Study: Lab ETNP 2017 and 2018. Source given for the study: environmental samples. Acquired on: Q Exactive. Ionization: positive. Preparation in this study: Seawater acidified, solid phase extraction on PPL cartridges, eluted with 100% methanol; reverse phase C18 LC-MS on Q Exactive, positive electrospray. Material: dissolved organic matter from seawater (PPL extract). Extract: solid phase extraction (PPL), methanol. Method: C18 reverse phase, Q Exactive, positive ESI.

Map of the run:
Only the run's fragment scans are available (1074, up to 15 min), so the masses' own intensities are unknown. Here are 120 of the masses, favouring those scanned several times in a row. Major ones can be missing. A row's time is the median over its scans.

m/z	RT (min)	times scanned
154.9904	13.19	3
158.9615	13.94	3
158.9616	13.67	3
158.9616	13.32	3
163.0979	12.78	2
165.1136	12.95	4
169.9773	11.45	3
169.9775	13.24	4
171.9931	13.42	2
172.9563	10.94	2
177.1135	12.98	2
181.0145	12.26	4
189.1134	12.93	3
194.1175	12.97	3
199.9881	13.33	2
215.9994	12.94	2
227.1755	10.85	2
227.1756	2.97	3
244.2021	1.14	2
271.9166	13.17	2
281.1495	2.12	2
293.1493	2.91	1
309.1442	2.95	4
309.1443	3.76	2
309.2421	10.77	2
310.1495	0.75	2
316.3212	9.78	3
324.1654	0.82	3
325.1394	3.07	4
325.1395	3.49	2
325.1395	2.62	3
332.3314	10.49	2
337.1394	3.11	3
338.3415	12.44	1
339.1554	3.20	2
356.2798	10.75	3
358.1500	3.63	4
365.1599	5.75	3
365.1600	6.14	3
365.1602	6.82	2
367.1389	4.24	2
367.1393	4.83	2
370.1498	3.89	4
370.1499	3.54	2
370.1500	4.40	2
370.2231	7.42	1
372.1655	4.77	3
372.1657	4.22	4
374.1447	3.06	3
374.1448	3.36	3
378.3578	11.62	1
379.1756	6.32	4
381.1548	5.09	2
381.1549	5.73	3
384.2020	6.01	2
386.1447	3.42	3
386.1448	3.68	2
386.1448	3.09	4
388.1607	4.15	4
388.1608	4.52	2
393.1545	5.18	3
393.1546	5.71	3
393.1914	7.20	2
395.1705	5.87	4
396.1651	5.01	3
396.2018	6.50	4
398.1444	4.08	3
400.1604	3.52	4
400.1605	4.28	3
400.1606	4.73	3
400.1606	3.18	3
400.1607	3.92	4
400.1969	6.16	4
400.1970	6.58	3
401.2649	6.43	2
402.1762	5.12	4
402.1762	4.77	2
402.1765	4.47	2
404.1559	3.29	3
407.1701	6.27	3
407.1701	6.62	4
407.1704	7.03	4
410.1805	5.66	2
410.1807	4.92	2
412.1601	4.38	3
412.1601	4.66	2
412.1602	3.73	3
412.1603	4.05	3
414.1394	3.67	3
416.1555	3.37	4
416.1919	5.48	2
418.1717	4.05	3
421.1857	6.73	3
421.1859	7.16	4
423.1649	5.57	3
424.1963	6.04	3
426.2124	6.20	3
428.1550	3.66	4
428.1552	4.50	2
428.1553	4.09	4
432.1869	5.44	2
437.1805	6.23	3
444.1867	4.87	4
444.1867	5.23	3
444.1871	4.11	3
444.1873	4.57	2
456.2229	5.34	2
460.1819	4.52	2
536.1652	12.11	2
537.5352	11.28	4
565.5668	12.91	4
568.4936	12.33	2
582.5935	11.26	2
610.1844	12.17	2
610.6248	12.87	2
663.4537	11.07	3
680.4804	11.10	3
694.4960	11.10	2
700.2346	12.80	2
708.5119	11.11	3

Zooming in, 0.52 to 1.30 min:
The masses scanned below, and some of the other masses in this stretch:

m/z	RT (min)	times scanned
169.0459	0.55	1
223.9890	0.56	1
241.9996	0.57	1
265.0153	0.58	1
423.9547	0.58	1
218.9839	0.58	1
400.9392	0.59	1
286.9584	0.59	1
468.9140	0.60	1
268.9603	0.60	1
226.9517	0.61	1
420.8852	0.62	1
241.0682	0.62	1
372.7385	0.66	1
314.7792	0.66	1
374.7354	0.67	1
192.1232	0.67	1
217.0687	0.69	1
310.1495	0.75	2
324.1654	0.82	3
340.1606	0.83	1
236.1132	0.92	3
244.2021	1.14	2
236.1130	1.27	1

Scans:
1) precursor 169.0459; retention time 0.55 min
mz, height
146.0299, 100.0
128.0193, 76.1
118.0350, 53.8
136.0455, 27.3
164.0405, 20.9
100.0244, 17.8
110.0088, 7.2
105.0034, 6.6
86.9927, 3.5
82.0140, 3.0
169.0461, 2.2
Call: Reads as magnesium adduct ion (MgC5H9N2O3+). Confidence 0.93.

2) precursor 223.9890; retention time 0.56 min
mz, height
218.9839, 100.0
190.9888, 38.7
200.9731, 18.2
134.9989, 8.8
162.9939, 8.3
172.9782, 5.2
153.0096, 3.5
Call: Likely metal adduct ion. Confidence 0.58.

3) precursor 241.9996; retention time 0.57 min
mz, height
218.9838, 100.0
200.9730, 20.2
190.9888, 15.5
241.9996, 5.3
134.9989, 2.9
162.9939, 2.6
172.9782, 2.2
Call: Likely inorganic or metal-containing ion. Confidence 0.80.

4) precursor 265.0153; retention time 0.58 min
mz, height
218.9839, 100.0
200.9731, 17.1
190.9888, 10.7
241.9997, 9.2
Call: Likely metal adduct ion. Confidence 0.66.

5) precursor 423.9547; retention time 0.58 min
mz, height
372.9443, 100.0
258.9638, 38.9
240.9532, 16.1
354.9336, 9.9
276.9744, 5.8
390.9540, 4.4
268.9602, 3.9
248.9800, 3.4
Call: Likely inorganic or metal-containing ion. Confidence 0.80.

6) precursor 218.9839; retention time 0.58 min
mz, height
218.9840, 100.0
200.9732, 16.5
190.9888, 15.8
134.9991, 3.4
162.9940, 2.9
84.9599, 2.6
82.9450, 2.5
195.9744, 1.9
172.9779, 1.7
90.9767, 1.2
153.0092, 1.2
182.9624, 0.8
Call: Likely inorganic or metal-containing ion. Confidence 0.80.

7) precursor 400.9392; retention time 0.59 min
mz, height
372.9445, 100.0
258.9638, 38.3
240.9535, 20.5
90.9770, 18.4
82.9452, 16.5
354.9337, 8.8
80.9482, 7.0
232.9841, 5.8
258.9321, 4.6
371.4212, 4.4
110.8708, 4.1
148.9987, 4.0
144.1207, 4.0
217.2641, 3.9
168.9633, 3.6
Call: Likely inorganic or metal-containing ion. Confidence 0.80.

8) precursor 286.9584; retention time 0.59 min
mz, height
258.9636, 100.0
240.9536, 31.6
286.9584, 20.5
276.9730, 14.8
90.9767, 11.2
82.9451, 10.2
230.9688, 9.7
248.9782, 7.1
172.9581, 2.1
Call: Likely inorganic or metal-containing ion. Confidence 0.80.

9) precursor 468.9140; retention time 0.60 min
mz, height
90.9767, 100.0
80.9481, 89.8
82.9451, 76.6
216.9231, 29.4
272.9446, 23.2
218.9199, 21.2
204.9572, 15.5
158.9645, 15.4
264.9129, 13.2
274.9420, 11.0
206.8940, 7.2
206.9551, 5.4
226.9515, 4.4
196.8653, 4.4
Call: Likely inorganic or metal-containing ion. Confidence 0.80.

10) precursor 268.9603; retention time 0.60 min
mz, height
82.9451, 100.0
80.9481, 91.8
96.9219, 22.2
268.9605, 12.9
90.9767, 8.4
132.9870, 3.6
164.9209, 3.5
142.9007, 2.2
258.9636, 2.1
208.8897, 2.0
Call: Likely inorganic or metal-containing ion. Confidence 0.80.

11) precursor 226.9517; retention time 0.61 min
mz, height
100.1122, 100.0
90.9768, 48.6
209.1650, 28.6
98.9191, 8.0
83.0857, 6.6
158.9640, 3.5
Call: Likely salt cluster ion. A better scan would help confirm this. Confidence 0.78.

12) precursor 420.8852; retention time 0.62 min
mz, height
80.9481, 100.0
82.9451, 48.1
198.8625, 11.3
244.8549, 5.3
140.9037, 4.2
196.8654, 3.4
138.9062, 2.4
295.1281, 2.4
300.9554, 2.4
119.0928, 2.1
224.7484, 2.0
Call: Likely inorganic or metal-containing ion. Confidence 0.80.

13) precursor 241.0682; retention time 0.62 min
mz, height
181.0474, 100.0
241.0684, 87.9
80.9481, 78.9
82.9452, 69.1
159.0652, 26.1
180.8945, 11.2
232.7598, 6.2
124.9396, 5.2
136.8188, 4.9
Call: The ion is C9H14NaO6+. A better scan would help confirm this.

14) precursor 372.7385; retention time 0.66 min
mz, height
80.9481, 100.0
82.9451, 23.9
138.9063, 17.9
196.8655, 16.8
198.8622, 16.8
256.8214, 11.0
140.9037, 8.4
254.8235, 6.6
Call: Likely inorganic or metal-containing ion. Confidence 0.80.

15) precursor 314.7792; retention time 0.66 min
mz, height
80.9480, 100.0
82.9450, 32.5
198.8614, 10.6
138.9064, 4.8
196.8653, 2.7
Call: Likely inorganic or metal-containing ion. Confidence 0.80.

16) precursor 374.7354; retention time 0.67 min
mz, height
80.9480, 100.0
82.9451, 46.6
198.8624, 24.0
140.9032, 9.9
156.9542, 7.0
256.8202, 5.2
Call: Likely inorganic or metal-containing ion. Confidence 0.80.

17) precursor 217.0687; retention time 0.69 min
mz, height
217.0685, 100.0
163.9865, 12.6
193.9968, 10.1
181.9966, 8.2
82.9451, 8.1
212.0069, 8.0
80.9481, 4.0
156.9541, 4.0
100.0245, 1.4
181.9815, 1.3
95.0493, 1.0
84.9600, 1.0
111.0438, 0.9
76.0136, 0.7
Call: Ion formula probably C7H14NaO6+. Another ion of the same compound would help confirm this.

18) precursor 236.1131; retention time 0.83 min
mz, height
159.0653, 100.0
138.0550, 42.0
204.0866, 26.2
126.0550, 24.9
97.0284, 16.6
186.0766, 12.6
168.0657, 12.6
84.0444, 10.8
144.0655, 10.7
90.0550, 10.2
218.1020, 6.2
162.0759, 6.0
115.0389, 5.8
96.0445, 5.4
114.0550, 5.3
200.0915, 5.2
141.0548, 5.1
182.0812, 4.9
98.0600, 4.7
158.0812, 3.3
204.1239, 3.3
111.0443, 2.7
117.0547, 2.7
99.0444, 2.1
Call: Ion C9H18NO6+, likely [M+H]+ of C9H17NO6; structure open. Confidence 0.88.
Peak formulas, by exact mass:
- 84.0444 C4H6NO+ loss of C5H12O5
- 90.0550 C3H8NO2+ loss of C6H10O4
- 96.0445 C5H6NO+
- 97.0284 C5H5O2+
- 98.0600 C5H8NO+ loss of C4H10O5
- 114.0550 C5H8NO2+ loss of C4H10O4
- 115.0389 C5H7O3+ loss of C4H11NO3
- 126.0550 C6H8NO2+
- 138.0550 C7H8NO2+
- 141.0548 C7H9O3+
- 144.0655 C6H10NO3+ loss of C3H8O3
- 159.0653 C7H11O4+ loss of C2H7NO2
- 162.0759 C6H12NO4+ loss of C3H6O2
- 168.0657 C8H10NO3+
- 182.0812 C9H12NO3+ loss of 3 H2O
- 186.0766 C8H12NO4+
- 200.0915 C9H14NO4+ loss of 2 H2O
- 204.0866 C8H14NO5+ loss of CH4O
- 218.1020 C9H16NO5+ loss of H2O

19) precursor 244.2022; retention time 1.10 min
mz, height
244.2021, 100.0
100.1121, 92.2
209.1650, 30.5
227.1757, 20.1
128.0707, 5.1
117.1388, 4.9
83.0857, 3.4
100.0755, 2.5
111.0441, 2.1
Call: [M+H]+ of C12H25N3O2; best candidate, uncertain: N'-(6-aminohexyl)hexanediamide, NCCCCCCNC(=O)CCCCC(N)=O. Confidence 0.52.
Peak formulas, by exact mass:
- 100.1121 C6H14N+ loss of C6H12N2O2
- 117.1388 C6H17N2+ loss of C6H9NO2
- 128.0707 C6H10NO2+ loss of C6H16N2
- 209.1650 C12H21N2O+ loss of H2O + NH3
- 227.1757 C12H23N2O2+ loss of NH3
- 244.2021 precursor
Chance of each structure for C12H25N3O2 [M+H]+:
- 0.52 N'-(6-aminohexyl)hexanediamide, NCCCCCCNC(=O)CCCCC(N)=O
- 0.48 other

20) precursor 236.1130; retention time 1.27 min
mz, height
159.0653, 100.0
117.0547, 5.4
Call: Likely triacetin, CC(=O)OCC(COC(C)=O)OC(C)=O (C9H14O6, [M+NH4]+). Confidence 0.81.
Peak formulas, by exact mass:
- 117.0547 C5H9O3+ loss of C4H9NO3
- 159.0653 C7H11O4+ loss of C2H7NO2
Chance of each structure for C9H14O6 [M+NH4]+:
- 0.81 triacetin, CC(=O)OCC(COC(C)=O)OC(C)=O
- 0.04 1,1-diacetyloxypropan-2-yl acetate, CC(=O)OC(C)C(OC(C)=O)OC(C)=O
- 0.15 other

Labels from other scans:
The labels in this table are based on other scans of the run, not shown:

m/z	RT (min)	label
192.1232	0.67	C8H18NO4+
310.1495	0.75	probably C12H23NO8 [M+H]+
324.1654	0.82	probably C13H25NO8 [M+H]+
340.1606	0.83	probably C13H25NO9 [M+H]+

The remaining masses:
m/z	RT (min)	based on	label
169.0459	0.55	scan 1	probably a magnesium adduct ion
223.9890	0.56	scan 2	probably a metal adduct ion
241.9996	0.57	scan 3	probably an inorganic or metal-containing ion
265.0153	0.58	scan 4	probably a metal adduct ion
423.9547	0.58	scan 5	probably an inorganic or metal-containing ion
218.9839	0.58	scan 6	probably an inorganic or metal-containing ion
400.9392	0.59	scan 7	probably an inorganic or metal-containing ion
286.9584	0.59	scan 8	probably an inorganic or metal-containing ion
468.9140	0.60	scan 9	probably an inorganic or metal-containing ion
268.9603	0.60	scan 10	probably an inorganic or metal-containing ion
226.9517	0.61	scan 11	probably a salt cluster ion
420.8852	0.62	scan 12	probably an inorganic or metal-containing ion
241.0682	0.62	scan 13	probably C9H14NaO6+
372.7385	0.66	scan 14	probably an inorganic or metal-containing ion
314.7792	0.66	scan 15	probably an inorganic or metal-containing ion
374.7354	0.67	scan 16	probably an inorganic or metal-containing ion
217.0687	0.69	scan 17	tentatively C7H14NaO6+
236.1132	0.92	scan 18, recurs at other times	probably C9H17NO6 [M+H]+ (perhaps background, or a peak's tail)
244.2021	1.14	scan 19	tentatively N'-(6-aminohexyl)hexanediamide, C12H25N3O2 [M+H]+, usually a lab contaminant
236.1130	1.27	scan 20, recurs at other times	likely triacetin, C9H14O6 [M+NH4]+ (perhaps background, or a peak's tail)